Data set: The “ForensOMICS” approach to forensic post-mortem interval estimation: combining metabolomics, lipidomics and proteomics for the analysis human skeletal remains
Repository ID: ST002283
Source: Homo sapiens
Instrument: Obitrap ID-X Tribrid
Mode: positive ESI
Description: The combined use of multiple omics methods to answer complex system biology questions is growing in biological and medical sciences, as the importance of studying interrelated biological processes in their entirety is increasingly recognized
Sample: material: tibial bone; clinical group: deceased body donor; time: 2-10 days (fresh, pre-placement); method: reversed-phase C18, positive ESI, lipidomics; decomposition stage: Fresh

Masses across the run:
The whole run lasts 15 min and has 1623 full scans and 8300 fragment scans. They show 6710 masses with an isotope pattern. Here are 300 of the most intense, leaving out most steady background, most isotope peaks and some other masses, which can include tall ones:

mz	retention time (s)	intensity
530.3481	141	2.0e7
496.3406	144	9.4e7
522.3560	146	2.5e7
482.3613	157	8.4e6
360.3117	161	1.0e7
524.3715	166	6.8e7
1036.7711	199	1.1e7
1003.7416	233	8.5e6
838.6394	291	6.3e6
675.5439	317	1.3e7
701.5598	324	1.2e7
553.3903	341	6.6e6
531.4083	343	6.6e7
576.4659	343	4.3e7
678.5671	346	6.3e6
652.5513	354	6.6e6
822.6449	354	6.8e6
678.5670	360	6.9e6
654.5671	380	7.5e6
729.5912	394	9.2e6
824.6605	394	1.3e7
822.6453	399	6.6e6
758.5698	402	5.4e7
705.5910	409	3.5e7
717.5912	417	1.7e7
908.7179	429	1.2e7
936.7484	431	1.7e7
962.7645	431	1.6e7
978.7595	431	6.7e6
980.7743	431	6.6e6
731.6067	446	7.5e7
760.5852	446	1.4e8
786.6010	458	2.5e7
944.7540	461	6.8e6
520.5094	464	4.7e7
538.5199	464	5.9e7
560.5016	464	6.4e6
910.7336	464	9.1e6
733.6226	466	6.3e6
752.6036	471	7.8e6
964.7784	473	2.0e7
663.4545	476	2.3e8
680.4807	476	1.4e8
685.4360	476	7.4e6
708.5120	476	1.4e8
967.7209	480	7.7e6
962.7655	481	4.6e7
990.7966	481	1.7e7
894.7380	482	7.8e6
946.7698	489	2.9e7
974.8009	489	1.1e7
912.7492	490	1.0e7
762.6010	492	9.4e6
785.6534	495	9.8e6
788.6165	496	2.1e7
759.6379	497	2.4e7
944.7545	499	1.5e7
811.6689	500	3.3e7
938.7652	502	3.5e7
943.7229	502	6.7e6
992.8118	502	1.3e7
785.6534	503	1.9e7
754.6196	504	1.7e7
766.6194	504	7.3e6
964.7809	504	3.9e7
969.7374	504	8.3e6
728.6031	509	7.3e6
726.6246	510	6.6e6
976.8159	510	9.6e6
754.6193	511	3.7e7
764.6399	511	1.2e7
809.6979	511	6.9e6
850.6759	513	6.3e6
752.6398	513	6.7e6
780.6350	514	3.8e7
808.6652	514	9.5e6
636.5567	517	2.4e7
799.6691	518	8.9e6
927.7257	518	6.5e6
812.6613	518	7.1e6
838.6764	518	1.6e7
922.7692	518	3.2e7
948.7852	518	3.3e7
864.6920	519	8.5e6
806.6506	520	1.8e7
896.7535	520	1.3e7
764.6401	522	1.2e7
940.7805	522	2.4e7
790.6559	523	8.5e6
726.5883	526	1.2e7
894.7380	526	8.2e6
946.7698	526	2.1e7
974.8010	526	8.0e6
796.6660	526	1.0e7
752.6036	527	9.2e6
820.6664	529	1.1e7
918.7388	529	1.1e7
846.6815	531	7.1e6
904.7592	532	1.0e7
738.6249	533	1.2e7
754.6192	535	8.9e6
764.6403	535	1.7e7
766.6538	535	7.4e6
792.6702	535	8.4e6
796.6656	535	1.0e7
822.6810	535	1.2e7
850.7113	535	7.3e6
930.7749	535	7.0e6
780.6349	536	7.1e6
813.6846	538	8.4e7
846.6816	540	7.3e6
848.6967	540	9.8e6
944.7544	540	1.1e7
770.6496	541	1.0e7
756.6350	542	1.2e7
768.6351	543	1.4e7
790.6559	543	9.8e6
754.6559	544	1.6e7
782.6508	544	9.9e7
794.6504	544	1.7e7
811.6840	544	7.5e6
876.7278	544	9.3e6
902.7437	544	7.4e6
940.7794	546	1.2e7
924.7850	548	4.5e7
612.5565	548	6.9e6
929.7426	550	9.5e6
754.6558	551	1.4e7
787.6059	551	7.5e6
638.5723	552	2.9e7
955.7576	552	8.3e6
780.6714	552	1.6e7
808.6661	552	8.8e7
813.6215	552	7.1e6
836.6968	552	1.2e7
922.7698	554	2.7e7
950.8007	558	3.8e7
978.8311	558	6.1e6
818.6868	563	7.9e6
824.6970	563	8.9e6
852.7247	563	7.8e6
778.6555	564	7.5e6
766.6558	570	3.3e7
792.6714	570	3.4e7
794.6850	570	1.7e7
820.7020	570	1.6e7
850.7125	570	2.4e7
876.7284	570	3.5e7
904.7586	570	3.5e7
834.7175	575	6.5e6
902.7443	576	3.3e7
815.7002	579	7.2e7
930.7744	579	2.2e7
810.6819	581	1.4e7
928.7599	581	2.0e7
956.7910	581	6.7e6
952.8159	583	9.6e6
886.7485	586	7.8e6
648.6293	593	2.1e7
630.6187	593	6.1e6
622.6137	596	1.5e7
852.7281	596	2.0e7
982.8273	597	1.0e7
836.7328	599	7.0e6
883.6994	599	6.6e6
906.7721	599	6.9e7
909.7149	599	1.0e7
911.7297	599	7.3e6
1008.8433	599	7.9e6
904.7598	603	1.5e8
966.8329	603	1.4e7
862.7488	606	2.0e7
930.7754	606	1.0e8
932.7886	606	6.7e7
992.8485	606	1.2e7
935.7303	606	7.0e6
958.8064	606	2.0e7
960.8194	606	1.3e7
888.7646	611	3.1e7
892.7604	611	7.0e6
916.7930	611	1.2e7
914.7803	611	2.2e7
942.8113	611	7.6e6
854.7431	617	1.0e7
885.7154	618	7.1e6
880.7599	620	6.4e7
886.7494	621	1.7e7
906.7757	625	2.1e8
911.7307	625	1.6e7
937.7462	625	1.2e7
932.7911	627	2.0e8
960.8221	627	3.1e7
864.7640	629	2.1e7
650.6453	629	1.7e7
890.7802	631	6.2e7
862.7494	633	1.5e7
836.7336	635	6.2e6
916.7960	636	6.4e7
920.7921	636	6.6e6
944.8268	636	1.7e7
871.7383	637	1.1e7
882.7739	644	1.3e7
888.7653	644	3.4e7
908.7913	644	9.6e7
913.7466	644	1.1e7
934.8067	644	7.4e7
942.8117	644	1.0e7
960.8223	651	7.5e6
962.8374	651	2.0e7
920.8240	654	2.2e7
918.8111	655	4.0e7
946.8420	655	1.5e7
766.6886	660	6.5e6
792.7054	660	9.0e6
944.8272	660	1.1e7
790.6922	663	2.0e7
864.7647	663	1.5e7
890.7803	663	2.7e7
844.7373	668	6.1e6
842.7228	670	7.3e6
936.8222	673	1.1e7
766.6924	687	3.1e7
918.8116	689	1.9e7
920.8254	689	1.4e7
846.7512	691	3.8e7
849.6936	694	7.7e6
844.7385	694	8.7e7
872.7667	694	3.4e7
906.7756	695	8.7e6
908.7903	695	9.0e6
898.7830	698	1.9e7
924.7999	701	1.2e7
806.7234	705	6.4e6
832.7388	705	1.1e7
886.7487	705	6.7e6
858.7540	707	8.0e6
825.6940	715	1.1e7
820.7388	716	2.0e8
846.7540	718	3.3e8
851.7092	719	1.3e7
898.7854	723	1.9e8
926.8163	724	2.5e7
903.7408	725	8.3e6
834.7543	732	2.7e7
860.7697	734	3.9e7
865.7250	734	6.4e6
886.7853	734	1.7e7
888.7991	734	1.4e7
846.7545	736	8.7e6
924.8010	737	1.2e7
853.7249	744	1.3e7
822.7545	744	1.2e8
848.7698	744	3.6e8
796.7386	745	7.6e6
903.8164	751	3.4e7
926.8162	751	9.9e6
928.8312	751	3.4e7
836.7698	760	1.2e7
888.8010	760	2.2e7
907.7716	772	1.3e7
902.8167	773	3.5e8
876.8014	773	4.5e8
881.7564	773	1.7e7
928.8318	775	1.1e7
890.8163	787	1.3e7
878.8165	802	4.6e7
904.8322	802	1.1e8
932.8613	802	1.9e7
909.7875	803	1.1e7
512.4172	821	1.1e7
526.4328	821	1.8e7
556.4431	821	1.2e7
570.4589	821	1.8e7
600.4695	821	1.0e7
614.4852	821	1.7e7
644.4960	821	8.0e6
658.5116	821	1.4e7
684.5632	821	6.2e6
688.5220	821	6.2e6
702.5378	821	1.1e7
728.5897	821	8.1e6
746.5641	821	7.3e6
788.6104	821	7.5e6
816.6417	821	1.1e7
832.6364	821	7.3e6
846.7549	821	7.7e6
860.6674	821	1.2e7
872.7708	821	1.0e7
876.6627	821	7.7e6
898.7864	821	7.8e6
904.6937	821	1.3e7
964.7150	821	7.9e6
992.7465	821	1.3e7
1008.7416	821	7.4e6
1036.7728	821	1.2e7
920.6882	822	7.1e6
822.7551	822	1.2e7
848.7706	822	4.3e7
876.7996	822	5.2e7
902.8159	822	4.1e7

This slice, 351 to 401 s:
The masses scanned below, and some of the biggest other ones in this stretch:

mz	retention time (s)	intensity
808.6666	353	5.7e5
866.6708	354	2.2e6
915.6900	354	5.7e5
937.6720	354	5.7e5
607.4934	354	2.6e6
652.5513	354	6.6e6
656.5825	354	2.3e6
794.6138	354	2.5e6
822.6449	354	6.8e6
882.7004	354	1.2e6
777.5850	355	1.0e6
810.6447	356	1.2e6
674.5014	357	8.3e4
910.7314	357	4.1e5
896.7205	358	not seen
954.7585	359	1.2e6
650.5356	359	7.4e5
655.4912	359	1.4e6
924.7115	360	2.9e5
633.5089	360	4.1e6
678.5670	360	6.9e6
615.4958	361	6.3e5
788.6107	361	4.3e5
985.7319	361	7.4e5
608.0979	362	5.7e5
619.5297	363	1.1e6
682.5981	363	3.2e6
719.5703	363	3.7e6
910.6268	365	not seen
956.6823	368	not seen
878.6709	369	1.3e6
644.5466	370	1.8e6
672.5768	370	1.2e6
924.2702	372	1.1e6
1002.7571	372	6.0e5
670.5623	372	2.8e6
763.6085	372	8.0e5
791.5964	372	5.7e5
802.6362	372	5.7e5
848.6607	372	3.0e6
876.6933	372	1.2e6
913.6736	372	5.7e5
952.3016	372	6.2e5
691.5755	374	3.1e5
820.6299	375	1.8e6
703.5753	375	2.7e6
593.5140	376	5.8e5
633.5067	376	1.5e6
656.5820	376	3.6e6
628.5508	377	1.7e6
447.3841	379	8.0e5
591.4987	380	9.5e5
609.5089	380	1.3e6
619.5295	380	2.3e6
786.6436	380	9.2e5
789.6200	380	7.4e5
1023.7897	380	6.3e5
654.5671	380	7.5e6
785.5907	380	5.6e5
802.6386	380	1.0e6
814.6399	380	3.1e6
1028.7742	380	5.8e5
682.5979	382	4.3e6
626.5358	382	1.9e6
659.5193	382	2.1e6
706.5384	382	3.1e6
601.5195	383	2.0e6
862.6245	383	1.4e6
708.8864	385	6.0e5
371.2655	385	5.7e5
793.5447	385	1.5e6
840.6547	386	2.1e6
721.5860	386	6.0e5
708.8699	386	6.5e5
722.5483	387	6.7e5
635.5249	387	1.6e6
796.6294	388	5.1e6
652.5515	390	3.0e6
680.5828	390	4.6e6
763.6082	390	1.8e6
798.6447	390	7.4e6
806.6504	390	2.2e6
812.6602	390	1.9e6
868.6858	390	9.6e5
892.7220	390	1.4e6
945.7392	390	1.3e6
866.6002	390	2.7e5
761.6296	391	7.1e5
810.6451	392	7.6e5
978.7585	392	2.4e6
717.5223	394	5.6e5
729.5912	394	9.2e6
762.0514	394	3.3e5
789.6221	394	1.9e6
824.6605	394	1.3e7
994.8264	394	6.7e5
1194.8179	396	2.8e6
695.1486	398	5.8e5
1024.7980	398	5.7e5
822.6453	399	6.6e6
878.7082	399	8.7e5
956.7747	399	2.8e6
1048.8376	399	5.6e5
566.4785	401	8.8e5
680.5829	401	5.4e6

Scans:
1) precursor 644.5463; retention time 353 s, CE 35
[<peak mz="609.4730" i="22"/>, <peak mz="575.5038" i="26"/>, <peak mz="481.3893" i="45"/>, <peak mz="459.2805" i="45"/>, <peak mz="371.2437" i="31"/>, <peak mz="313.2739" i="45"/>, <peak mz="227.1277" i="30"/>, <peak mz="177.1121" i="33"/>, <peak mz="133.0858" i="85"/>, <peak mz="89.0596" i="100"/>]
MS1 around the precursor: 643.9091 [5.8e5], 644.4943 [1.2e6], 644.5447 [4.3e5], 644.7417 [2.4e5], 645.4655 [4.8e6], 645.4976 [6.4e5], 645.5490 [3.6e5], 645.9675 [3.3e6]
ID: Best ion formula, uncertain: C37H74NO7+. The spectrum may be mixed.
Peak formulas, by exact mass: m/z 313.2739 C19H37O3+; m/z 227.1277 C12H19O4+

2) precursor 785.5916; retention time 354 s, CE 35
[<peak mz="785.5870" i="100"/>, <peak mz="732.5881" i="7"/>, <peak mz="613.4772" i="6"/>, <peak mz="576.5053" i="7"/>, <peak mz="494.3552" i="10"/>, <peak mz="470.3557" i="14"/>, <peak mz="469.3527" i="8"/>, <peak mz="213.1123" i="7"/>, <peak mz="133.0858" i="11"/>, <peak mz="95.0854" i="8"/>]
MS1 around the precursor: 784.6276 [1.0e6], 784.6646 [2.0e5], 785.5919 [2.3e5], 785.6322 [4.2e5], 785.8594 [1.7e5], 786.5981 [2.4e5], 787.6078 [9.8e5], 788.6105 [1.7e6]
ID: Best ion formula, uncertain: C46H82NaO8+. Another ion of the same compound would help confirm this. (p = 0.52) The spectrum may be mixed.
Peak formulas, by exact mass: m/z 785.5870 C46H82NaO8+ (precursor); m/z 613.4772 C37H66NaO5+; m/z 469.3527 C27H49O6+; m/z 213.1123 C11H17O4+; m/z 95.0854 C7H11+

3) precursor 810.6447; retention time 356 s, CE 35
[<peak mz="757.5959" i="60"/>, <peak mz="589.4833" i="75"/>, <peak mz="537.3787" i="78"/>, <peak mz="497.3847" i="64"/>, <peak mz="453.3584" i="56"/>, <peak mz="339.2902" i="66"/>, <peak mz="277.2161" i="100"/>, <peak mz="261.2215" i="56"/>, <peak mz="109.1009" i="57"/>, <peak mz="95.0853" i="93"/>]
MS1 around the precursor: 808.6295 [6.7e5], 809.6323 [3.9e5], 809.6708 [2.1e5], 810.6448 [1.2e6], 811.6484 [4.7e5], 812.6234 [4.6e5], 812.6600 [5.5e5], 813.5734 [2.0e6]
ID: Best ion formula, uncertain: C47H88NO9+.
Peak formulas, by exact mass: m/z 757.5959 C47H81O7+ (loss of 2 H2O + NH3); m/z 589.4833 C37H65O5+; m/z 537.3787 C31H53O7+; m/z 497.3847 C29H53O6+; m/z 453.3584 C27H49O5+; m/z 339.2902 C21H39O3+; m/z 277.2161 C18H29O2+; m/z 261.2215 C18H29O+; m/z 109.1009 C8H13+; m/z 95.0853 C7H11+

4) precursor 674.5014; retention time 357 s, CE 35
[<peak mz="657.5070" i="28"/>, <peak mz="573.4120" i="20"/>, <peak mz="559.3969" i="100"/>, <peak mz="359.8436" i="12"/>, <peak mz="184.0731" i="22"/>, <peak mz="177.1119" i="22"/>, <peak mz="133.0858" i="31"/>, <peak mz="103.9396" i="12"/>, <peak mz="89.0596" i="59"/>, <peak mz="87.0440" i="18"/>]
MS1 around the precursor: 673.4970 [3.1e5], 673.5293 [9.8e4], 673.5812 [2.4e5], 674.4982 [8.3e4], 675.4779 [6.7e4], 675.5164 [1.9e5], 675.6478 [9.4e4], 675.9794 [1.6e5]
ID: Best ion formula, uncertain: C33H72NO12+. The call may need more than this one scan.

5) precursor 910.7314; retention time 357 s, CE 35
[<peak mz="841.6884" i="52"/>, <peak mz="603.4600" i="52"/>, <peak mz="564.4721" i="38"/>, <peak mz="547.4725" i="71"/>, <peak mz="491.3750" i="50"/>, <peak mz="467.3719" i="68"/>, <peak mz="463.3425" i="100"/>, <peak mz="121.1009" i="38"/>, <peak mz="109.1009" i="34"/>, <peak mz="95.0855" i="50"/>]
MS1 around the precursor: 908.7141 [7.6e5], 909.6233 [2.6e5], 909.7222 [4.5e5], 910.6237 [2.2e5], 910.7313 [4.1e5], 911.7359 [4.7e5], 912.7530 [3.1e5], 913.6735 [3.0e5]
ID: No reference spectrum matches. No confident formula. Low-mass fragments fit 109.1009 C8H13+, 95.0855 C7H11+.

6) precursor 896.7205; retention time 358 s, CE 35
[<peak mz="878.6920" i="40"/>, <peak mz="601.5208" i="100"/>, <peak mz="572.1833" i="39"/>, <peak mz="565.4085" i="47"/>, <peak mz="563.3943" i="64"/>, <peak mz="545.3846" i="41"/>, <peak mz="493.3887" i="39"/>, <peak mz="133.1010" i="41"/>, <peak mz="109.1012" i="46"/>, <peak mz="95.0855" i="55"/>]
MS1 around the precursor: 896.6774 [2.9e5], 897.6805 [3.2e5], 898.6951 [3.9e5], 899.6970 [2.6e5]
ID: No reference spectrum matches. No confident formula. Low-mass fragments fit 109.1012 C8H13+, 95.0855 C7H11+.

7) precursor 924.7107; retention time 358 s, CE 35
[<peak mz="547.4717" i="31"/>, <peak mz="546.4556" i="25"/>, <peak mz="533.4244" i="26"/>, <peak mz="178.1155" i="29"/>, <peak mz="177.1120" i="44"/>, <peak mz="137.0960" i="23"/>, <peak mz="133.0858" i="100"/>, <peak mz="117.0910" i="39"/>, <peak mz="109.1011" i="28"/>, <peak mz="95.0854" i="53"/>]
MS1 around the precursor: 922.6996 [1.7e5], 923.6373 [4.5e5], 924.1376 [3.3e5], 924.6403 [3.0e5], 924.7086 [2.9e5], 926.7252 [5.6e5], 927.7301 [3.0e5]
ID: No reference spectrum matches. No confident formula. Low-mass fragments fit 137.0960 C9H13O+, 117.0910 C6H13O2+, 109.1011 C8H13+, 95.0854 C7H11+. The spectrum may be mixed.

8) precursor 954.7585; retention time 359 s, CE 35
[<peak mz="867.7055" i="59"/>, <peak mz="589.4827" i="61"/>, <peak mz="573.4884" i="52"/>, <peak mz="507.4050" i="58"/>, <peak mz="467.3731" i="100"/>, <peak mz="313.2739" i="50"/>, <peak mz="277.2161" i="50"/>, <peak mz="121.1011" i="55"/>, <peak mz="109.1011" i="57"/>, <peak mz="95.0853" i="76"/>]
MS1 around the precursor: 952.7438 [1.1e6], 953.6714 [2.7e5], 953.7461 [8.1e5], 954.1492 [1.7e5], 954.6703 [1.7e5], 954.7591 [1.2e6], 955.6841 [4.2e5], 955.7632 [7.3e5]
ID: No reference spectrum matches. No confident formula. Low-mass fragments fit 109.1011 C8H13+, 95.0853 C7H11+.

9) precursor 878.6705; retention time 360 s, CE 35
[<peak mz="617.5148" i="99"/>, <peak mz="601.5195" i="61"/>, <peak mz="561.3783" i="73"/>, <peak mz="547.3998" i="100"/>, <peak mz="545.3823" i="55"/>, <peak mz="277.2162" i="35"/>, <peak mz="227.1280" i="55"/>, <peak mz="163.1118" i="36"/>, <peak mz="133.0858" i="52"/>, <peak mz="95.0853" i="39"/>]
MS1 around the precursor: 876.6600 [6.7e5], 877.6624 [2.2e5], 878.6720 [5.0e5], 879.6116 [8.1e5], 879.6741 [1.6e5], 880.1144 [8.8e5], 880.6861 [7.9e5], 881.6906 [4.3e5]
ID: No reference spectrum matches. No confident formula. Low-mass fragments fit 163.1118 C11H15O+, 95.0853 C7H11+.

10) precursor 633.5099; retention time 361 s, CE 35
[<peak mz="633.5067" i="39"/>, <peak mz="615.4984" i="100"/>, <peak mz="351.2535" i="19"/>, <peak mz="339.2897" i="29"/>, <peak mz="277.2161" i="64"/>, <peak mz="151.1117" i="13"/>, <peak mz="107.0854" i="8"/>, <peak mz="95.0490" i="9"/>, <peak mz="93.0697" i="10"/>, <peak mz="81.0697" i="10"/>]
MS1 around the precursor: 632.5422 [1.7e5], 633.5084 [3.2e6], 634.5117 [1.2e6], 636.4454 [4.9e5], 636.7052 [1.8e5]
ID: The ion is C39H69O6+. (p = 0.99).
Peak formulas, by exact mass: m/z 633.5067 C39H69O6+ (precursor); m/z 615.4984 C39H67O5+ (loss of H2O); m/z 351.2535 C21H35O4+; m/z 339.2897 C21H39O3+; m/z 277.2161 C18H29O2+; m/z 151.1117 C10H15O+; m/z 107.0854 C8H11+; m/z 95.0490 C6H7O+; m/z 93.0697 C7H9+; m/z 81.0697 C6H9+

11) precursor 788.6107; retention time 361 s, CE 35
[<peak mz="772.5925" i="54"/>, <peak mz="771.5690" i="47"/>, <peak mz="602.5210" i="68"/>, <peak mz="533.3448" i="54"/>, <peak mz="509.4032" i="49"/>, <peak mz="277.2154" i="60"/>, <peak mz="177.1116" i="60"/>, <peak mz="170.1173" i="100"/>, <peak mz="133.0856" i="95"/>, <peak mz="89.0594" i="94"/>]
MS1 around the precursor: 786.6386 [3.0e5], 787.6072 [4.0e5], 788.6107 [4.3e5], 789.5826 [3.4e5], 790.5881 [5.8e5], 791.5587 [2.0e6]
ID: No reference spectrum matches. No confident formula. Low-mass fragments fit 89.0594 C4H9O2+. Often a marker: 89.0594 (polyethylene glycol unit); isomers are possible.

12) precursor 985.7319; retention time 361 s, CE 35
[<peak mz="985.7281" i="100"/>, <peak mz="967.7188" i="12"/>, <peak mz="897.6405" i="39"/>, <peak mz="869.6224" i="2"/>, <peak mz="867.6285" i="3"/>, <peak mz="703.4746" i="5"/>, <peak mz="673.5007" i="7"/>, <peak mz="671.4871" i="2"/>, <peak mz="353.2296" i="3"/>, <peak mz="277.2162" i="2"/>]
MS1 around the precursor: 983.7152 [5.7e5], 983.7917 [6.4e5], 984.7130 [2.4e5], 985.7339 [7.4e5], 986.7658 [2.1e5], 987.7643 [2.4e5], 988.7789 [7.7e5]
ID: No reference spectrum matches. No confident formula. Precursor loses H2O to 967.7188.

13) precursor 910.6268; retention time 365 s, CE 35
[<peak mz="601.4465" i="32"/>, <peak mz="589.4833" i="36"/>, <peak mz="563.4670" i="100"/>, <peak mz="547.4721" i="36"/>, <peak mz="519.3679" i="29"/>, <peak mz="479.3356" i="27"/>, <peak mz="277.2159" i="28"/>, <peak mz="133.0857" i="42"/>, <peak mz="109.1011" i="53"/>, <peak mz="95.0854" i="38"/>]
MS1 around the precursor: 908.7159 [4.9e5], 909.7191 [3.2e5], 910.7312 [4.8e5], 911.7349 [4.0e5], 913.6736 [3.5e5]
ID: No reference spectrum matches. No confident formula. Low-mass fragments fit 109.1011 C8H13+, 95.0854 C7H11+.

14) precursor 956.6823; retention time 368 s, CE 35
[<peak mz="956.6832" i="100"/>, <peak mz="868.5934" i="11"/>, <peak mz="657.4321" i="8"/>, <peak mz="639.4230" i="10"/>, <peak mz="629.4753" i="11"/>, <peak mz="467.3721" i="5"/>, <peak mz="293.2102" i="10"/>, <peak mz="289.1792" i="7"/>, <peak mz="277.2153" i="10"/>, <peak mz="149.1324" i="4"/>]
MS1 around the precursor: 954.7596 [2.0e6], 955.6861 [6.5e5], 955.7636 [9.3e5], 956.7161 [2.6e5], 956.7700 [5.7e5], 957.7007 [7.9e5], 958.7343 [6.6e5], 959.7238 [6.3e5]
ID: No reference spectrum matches. No confident formula. Low-mass fragments fit 149.1324 C11H17+.

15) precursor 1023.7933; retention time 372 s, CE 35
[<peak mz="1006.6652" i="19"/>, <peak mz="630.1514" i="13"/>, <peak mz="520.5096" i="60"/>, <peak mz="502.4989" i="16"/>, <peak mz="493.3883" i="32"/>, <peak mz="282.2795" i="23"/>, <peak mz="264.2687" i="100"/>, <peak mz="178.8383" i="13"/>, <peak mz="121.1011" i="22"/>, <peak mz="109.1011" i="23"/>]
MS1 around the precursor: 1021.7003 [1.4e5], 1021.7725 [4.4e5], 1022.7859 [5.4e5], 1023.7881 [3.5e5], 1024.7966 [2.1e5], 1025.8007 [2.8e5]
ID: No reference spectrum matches. No confident formula. Low-mass fragments fit 109.1011 C8H13+.

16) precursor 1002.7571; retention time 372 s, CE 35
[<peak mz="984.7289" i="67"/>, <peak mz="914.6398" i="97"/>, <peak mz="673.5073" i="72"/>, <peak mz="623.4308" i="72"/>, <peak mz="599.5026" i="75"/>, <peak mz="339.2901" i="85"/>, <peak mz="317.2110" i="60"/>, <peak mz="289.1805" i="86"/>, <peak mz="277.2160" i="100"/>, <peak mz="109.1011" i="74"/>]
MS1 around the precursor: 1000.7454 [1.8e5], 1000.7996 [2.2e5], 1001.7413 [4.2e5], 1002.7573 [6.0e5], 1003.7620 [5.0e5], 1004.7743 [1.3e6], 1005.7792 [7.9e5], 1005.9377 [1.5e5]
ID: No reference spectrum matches. No confident formula. Low-mass fragments fit 109.1011 C8H13+.

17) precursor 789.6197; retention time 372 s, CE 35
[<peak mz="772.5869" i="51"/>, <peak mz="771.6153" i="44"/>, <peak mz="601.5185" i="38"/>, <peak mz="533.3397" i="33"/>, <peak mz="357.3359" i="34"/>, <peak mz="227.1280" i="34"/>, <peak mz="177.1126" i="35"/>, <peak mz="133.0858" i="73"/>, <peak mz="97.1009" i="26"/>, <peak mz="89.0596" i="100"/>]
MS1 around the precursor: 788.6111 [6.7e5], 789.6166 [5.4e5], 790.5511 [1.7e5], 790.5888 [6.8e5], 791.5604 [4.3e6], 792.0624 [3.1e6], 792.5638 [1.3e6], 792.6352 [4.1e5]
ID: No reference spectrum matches. No confident formula. Low-mass fragments fit 97.1009 C7H13+, 89.0596 C4H9O2+. Often a marker: 89.0596 (polyethylene glycol unit); isomers are possible.

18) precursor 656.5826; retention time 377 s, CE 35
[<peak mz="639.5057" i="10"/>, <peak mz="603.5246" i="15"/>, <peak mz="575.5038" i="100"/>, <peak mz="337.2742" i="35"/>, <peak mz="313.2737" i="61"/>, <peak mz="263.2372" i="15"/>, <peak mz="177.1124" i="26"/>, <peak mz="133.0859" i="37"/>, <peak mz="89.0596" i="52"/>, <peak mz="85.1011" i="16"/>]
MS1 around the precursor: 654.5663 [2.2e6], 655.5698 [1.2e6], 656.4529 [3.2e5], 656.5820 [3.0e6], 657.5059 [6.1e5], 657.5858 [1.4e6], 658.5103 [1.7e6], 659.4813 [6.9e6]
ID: Best ion formula, uncertain: C39H78NO6+. (p = 0.64).
Peak formulas, by exact mass: m/z 575.5038 C37H67O4+; m/z 337.2742 C21H37O3+; m/z 313.2737 C19H37O3+; m/z 263.2372 C18H31O+; m/z 85.1011 C6H13+

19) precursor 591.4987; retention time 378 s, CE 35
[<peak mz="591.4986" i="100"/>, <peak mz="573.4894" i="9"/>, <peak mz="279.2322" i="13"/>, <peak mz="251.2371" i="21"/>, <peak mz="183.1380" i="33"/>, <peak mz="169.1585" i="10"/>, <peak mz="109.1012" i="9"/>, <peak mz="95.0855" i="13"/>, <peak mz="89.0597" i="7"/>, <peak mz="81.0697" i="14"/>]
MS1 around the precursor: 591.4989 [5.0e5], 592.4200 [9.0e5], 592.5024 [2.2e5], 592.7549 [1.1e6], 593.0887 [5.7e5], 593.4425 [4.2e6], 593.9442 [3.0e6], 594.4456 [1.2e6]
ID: Best ion formula, uncertain: C37H67O5+. (p = 0.56).
Peak formulas, by exact mass: m/z 591.4986 C37H67O5+ (precursor); m/z 573.4894 C37H65O4+ (loss of H2O); m/z 279.2322 C18H31O2+; m/z 251.2371 C17H31O+; m/z 183.1380 C11H19O2+; m/z 169.1585 C11H21O+; m/z 109.1012 C8H13+; m/z 95.0855 C7H11+; m/z 81.0697 C6H9+

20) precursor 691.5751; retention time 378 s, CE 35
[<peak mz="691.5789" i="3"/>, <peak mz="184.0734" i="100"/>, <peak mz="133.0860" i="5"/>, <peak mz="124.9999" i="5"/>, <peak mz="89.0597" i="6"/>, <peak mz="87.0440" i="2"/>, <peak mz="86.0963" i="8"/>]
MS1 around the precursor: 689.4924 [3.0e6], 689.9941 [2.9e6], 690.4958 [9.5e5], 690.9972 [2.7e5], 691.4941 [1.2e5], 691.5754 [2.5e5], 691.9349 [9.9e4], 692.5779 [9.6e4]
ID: C38H80N2O6P+; most likely C38H79N2O6P as [M+H]+. No structure assigned. (p = 0.91).
Peak formulas, by exact mass: m/z 691.5789 C38H80N2O6P+ (precursor); m/z 184.0734 C5H15NO4P+; m/z 124.9999 C2H6O4P+; m/z 86.0963 C5H12N+

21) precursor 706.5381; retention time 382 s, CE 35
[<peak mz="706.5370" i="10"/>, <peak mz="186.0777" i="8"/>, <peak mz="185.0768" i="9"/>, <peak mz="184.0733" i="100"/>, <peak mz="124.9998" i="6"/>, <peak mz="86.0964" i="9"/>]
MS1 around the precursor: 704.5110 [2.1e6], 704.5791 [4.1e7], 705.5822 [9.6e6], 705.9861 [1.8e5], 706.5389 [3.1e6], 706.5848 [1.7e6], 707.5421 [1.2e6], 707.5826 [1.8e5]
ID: phosphatidylcholine; PC 30:0; C38H76NO8P; [M+H]+.
Peak formulas, by exact mass: m/z 706.5370 C38H77NO8P+ (precursor); m/z 184.0733 C5H15NO4P+; m/z 124.9998 C2H6O4P+; m/z 86.0964 C5H12N+

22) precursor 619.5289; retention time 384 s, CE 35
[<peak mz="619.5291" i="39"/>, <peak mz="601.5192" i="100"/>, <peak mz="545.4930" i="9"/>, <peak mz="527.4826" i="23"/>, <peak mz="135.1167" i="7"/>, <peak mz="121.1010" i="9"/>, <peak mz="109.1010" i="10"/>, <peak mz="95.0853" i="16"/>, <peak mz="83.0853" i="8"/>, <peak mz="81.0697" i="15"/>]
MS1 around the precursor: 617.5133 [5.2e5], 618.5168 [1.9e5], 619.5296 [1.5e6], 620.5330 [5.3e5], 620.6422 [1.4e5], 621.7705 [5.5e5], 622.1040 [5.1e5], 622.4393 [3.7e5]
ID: The ion is C39H71O5+. (p = 0.96).
Peak formulas, by exact mass: m/z 619.5291 C39H71O5+ (precursor); m/z 601.5192 C39H69O4+ (loss of H2O); m/z 545.4930 C36H65O3+ (loss of C3H6O2); m/z 527.4826 C36H63O2+ (loss of C3H8O3); m/z 135.1167 C10H15+; m/z 109.1010 C8H13+; m/z 95.0853 C7H11+; m/z 83.0853 C6H11+; m/z 81.0697 C6H9+

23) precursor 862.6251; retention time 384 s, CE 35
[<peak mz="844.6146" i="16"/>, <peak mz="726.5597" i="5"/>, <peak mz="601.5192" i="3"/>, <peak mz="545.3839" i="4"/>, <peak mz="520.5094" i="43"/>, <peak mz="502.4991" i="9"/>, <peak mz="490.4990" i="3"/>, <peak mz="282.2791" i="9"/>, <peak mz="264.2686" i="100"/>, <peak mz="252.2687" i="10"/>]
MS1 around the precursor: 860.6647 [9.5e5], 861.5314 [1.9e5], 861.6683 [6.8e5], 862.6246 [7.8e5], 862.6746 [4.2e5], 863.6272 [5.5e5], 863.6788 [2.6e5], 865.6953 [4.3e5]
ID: [M+H]+ of Hex2Cer 18:1;O2/16:0, C46H87NO13; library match, given at the level the spectrum supports.
Peak formulas, by exact mass: m/z 844.6146 C46H86NO12+ (loss of H2O); m/z 520.5094 C34H66NO2+; m/z 502.4991 C34H64NO+; m/z 490.4990 C33H64NO+; m/z 282.2791 C18H36NO+; m/z 264.2686 C18H34N+; m/z 252.2687 C17H34N+

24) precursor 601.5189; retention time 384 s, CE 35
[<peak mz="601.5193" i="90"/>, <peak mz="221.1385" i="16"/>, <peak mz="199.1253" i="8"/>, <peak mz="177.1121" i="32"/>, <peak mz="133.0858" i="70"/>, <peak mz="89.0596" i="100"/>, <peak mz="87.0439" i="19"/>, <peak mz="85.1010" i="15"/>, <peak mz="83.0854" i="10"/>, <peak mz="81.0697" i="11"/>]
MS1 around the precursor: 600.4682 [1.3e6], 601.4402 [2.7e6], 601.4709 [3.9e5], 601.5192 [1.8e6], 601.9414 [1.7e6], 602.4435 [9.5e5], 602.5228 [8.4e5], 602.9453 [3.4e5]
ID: The ion is C39H69O4+. Another ion of the same compound would help confirm this. (p = 0.94).
Peak formulas, by exact mass: m/z 601.5193 C39H69O4+ (precursor); m/z 87.0439 C4H7O2+; m/z 85.1010 C6H13+; m/z 83.0854 C6H11+; m/z 81.0697 C6H9+

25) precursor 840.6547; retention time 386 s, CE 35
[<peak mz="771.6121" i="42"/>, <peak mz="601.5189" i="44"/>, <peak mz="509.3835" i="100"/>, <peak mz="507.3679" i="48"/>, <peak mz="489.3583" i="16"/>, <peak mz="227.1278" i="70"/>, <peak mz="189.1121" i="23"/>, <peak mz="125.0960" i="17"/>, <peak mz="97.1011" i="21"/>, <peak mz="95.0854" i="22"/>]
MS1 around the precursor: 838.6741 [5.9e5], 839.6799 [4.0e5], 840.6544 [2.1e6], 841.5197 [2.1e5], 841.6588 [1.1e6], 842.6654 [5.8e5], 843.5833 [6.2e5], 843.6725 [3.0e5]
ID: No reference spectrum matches. No confident formula. Low-mass fragments fit 125.0960 C8H13O+, 97.1011 C7H13+, 95.0854 C7H11+.

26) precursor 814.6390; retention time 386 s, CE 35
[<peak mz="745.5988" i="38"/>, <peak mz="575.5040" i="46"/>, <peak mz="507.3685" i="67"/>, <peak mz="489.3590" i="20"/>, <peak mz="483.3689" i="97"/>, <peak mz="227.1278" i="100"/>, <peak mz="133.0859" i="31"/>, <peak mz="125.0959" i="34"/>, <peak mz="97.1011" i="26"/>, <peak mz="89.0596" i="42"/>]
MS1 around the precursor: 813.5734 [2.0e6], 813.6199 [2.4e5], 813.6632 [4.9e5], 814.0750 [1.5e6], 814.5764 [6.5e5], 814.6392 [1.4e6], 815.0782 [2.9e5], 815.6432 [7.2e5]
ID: Best ion formula, uncertain: C46H88NO10+. The spectrum may be mixed.
Peak formulas, by exact mass: m/z 575.5040 C37H67O4+; m/z 483.3689 C28H51O6+; m/z 227.1278 C12H19O4+; m/z 125.0959 C8H13O+; m/z 97.1011 C7H13+

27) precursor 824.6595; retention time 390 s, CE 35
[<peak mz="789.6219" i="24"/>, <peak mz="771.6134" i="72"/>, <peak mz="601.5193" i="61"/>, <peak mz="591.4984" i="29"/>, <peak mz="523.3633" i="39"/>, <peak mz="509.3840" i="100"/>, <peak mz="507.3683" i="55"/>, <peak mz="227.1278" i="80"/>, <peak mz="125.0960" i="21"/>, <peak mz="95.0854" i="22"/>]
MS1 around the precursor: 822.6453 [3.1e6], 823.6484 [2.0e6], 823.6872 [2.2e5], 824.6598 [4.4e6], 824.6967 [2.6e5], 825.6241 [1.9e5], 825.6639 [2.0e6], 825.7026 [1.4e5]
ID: Best ion formula, uncertain: C48H90NO9+.
Peak formulas, by exact mass: m/z 789.6219 C48H85O8+ (loss of H2O + NH3); m/z 771.6134 C48H83O7+ (loss of 2 H2O + NH3); m/z 601.5193 C39H69O4+; m/z 591.4984 C37H67O5+; m/z 523.3633 C30H51O7+; m/z 509.3840 C30H53O6+; m/z 507.3683 C30H51O6+; m/z 227.1278 C12H19O4+; m/z 125.0960 C8H13O+; m/z 95.0854 C7H11+

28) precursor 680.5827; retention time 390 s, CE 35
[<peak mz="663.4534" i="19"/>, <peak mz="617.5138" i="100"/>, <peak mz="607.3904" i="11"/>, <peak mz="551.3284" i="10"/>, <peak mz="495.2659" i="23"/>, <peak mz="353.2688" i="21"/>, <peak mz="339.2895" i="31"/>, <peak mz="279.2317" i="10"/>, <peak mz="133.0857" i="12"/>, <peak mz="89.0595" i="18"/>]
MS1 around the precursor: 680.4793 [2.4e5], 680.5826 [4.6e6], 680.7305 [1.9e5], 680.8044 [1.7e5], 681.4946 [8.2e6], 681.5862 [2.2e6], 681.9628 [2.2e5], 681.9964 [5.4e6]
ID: Best ion formula, uncertain: C41H78NO6+.
Peak formulas, by exact mass: m/z 617.5138 C39H69O5+; m/z 353.2688 C21H37O4+; m/z 339.2895 C21H39O3+; m/z 279.2317 C18H31O2+

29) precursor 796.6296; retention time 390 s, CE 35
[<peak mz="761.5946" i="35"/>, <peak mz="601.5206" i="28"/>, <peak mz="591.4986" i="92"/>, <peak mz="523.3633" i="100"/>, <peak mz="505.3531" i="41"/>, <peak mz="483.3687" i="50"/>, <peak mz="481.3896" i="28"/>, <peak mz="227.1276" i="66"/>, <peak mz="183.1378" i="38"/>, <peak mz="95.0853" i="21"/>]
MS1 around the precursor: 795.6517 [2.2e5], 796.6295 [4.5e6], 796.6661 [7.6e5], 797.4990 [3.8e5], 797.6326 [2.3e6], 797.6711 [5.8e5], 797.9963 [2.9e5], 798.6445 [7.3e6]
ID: Best ion formula, uncertain: C46H86NO9+.
Peak formulas, by exact mass: m/z 761.5946 C46H81O8+ (loss of H2O + NH3); m/z 601.5206 C39H69O4+; m/z 591.4986 C37H67O5+; m/z 523.3633 C30H51O7+; m/z 483.3687 C28H51O6+; m/z 481.3896 C29H53O5+; m/z 227.1276 C12H19O4+; m/z 183.1378 C11H19O2+; m/z 95.0853 C7H11+

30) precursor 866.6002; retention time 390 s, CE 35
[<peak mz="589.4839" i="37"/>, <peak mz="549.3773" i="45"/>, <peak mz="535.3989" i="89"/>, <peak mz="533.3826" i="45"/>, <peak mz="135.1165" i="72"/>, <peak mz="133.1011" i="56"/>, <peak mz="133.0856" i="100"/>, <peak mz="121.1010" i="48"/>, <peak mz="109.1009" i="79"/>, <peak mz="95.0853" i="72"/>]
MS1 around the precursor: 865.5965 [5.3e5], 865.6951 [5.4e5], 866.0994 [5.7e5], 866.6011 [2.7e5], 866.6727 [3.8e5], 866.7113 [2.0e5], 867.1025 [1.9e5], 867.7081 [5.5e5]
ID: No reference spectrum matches. No confident formula. Low-mass fragments fit 135.1165 C10H15+, 109.1009 C8H13+, 95.0853 C7H11+. The spectrum may be mixed.

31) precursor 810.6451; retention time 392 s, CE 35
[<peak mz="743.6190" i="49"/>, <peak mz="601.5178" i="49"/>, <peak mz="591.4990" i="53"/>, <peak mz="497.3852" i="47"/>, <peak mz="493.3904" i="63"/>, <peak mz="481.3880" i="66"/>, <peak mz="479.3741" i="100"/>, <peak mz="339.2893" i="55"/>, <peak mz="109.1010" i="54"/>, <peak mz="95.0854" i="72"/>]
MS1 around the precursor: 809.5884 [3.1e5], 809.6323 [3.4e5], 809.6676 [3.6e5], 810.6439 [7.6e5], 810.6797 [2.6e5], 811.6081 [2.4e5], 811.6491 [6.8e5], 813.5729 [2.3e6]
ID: Best ion formula, uncertain: C47H88NO9+. A better scan would help confirm this. (p = 0.88).
Peak formulas, by exact mass: m/z 601.5178 C39H69O4+; m/z 591.4990 C37H67O5+; m/z 497.3852 C29H53O6+; m/z 493.3904 C30H53O5+; m/z 481.3880 C29H53O5+; m/z 479.3741 C29H51O5+; m/z 339.2893 C21H39O3+; m/z 109.1010 C8H13+; m/z 95.0854 C7H11+

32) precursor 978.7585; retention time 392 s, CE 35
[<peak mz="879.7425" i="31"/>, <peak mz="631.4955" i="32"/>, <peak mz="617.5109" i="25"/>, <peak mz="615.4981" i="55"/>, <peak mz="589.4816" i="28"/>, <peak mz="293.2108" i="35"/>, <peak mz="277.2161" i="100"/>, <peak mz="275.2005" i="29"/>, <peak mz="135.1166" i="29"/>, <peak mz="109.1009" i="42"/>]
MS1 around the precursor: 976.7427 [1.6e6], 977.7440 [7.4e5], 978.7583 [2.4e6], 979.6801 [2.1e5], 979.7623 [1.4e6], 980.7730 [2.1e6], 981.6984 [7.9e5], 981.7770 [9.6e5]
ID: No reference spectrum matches. No confident formula. Low-mass fragments fit 135.1166 C10H15+, 109.1009 C8H13+.

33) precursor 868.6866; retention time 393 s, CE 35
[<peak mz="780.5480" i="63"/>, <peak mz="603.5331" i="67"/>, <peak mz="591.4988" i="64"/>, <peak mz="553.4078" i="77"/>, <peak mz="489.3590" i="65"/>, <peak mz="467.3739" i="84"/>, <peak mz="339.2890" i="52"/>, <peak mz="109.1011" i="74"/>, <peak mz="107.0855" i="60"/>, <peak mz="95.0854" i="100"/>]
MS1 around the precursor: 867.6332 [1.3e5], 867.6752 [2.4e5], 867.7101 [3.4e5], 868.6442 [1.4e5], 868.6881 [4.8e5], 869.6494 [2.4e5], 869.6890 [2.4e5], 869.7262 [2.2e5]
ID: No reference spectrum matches. No confident formula. Low-mass fragments fit 109.1011 C8H13+, 107.0855 C8H11+, 95.0854 C7H11+.

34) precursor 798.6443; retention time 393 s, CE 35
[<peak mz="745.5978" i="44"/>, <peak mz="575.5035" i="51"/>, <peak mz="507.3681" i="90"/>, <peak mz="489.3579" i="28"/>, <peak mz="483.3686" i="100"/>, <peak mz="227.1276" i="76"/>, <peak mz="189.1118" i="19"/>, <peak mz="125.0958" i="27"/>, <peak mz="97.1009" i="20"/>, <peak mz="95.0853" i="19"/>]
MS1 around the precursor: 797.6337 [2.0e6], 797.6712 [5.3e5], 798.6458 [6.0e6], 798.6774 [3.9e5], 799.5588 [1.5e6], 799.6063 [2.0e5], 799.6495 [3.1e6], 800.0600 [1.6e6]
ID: Best ion formula, uncertain: C46H88NO9+. (p = 0.69).
Peak formulas, by exact mass: m/z 745.5978 C46H81O7+ (loss of 2 H2O + NH3); m/z 575.5035 C37H67O4+; m/z 483.3686 C28H51O6+; m/z 227.1276 C12H19O4+; m/z 189.1118 C9H17O4+; m/z 125.0958 C8H13O+; m/z 97.1009 C7H13+; m/z 95.0853 C7H11+

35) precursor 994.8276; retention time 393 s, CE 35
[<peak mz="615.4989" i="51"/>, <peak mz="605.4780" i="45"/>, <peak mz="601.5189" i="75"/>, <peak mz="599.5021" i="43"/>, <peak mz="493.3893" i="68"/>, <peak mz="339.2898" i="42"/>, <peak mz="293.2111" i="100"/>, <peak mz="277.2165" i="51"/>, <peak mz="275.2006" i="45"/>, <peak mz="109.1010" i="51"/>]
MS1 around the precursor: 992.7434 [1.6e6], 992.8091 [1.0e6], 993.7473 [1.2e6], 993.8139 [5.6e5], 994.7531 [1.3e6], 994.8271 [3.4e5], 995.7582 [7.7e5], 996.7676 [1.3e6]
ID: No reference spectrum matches. No confident formula. Low-mass fragments fit 109.1010 C8H13+. The spectrum may be mixed.

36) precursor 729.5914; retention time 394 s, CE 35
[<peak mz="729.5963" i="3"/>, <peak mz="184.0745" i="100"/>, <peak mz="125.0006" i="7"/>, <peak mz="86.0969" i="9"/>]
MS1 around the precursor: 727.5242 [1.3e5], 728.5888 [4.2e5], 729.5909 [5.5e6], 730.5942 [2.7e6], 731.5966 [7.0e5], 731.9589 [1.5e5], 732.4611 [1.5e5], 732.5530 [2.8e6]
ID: Lipid SM 36:2;O2 (C41H81N2O6P, [M+H]+); chains and positions are not fixed. (p = 0.97).
Peak formulas, by exact mass: m/z 729.5963 C41H82N2O6P+ (precursor); m/z 125.0006 C2H6O4P+; m/z 86.0969 C5H12N+

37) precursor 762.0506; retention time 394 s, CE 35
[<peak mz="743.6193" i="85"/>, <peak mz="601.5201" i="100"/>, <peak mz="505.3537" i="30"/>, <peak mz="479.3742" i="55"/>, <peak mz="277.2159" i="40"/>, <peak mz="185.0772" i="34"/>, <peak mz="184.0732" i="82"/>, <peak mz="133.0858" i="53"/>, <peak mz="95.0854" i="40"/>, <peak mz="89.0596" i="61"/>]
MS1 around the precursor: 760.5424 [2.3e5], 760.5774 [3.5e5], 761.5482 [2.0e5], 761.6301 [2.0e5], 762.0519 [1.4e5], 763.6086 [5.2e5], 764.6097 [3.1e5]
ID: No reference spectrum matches. No confident formula. Low-mass fragments fit 95.0854 C7H11+, 89.0596 C4H9O2+. Often a marker: 89.0596 (polyethylene glycol unit); isomers are possible. The spectrum may be mixed.

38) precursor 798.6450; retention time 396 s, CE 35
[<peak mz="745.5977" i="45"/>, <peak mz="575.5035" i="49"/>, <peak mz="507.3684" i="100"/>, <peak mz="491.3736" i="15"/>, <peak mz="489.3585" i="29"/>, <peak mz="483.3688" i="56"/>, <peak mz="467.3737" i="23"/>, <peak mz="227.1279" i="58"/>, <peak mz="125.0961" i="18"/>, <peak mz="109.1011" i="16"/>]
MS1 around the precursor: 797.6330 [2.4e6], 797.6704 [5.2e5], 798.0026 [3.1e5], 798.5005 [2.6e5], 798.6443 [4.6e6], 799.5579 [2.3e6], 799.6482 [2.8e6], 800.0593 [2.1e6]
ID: Best ion formula, uncertain: C46H88NO9+. (p = 0.69).
Peak formulas, by exact mass: m/z 745.5977 C46H81O7+ (loss of 2 H2O + NH3); m/z 575.5035 C37H67O4+; m/z 483.3688 C28H51O6+; m/z 467.3737 C28H51O5+; m/z 227.1279 C12H19O4+; m/z 125.0961 C8H13O+; m/z 109.1011 C8H13+

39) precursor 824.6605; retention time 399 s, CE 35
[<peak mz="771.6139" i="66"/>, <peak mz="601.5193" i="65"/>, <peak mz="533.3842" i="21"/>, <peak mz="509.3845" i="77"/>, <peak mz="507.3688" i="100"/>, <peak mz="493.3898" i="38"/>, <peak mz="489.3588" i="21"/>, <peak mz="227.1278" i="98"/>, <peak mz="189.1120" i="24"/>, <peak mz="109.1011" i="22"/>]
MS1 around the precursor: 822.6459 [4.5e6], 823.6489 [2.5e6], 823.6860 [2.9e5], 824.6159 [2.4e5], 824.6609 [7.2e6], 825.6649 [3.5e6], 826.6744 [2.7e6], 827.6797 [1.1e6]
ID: Best ion formula, uncertain: C48H90NO9+.
Peak formulas, by exact mass: m/z 771.6139 C48H83O7+ (loss of 2 H2O + NH3); m/z 601.5193 C39H69O4+; m/z 509.3845 C30H53O6+; m/z 507.3688 C30H51O6+; m/z 493.3898 C30H53O5+; m/z 227.1278 C12H19O4+; m/z 189.1120 C9H17O4+; m/z 109.1011 C8H13+

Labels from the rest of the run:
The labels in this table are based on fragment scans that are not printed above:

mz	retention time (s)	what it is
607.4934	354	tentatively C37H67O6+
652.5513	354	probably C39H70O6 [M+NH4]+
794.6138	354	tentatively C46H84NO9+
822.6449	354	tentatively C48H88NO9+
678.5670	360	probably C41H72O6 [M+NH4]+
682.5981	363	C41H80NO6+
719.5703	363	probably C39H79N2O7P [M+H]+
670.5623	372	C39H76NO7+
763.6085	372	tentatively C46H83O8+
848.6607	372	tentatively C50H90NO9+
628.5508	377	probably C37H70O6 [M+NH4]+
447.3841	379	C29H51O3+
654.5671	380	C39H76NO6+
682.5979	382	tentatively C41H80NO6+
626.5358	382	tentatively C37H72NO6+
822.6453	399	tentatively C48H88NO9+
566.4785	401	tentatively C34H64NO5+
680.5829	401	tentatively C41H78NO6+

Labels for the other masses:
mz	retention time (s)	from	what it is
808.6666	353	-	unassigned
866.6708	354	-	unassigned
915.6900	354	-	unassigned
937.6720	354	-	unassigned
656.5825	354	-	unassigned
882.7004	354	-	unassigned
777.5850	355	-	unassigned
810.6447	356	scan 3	tentatively C47H88NO9+
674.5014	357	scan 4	tentatively C33H72NO12+
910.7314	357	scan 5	unassigned
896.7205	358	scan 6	unassigned
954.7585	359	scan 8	unassigned
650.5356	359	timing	probably [M+NH4]+ of the molecule that gives 633.5089 (C39H68O6)
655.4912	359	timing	probably [M+Na]+ of the molecule that gives 633.5089 (C39H68O6)
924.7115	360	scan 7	unassigned
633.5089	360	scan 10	C39H69O6+, which with 655.4912, 650.5356 and 615.4958 fits [M+H]+ of C39H68O6
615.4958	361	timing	probably [M+H-H2O]+ of the molecule that gives 633.5089 (C39H68O6)
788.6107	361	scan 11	unassigned
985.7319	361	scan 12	unassigned
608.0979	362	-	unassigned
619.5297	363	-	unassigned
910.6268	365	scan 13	unassigned
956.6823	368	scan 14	unassigned
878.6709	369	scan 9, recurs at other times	unassigned (perhaps background, or a peak's tail)
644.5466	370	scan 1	tentatively C37H74NO7+ (the spectrum may be mixed)
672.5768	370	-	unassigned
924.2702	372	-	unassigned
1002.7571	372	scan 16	unassigned
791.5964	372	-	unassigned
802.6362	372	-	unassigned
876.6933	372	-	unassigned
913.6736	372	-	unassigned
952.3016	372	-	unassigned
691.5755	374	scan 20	probably C38H79N2O6P [M+H]+
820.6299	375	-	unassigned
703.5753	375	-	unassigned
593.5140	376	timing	probably [M+H-H2O]+ of the molecule that gives 628.5508 (C37H70O6)
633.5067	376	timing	probably [M+Na]+ of the molecule that gives 628.5508 (C37H70O6)
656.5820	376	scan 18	tentatively C39H78NO6+
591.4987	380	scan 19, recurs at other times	tentatively C37H67O5+ (perhaps background, or a peak's tail)
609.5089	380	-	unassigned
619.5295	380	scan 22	C39H71O5+
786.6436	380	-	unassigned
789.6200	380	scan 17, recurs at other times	unassigned (perhaps background, or a peak's tail)
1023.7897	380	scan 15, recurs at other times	unassigned (perhaps background, or a peak's tail)
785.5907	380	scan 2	tentatively C46H82NaO8+ (the spectrum may be mixed)
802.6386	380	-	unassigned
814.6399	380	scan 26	tentatively C46H88NO10+ (the spectrum may be mixed)
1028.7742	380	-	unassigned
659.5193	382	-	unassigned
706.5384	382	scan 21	PC 30:0, C38H76NO8P [M+H]+
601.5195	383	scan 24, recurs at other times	probably C39H69O4+ (perhaps background, or a peak's tail)
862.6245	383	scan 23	putatively Hex2Cer 18:1;O2/16:0, C46H87NO13 [M+H]+
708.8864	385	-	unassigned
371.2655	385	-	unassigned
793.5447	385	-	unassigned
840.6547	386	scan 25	unassigned
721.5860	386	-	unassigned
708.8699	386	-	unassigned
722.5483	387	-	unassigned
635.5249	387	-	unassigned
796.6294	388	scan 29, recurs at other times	tentatively C46H86NO9+ (perhaps background, or a peak's tail)
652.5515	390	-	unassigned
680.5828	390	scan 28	tentatively C41H78NO6+
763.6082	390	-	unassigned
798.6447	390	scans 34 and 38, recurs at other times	tentatively C46H88NO9+ (perhaps background, or a peak's tail)
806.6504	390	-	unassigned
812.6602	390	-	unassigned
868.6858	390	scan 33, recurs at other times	unassigned (perhaps background, or a peak's tail)
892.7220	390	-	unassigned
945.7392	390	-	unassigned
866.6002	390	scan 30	unassigned
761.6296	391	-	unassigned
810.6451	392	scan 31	tentatively C47H88NO9+
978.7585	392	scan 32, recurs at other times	unassigned (perhaps background, or a peak's tail)
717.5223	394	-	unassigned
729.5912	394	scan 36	SM 36:2;O2, C41H81N2O6P [M+H]+
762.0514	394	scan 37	unassigned
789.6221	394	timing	probably an in-source fragment of the molecule that gives 824.6605 (tentatively C48H90NO9+)
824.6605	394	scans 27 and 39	tentatively C48H90NO9+
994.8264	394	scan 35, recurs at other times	unassigned (perhaps background, or a peak's tail)
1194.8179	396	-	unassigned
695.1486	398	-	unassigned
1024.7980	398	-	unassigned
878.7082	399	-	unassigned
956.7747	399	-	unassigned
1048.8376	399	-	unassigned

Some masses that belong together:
- At 360 s, 4 masses probably come from one molecule, C39H68O6: 633.5089 [M+H]+, 655.4912 [M+Na]+, 650.5356 [M+NH4]+ and 615.4958 [M+H-H2O]+.
- At 377 s, 3 masses probably come from one molecule, C37H70O6: 628.5508 [M+NH4]+, 633.5067 [M+Na]+ and 593.5140 [M+H-H2O]+.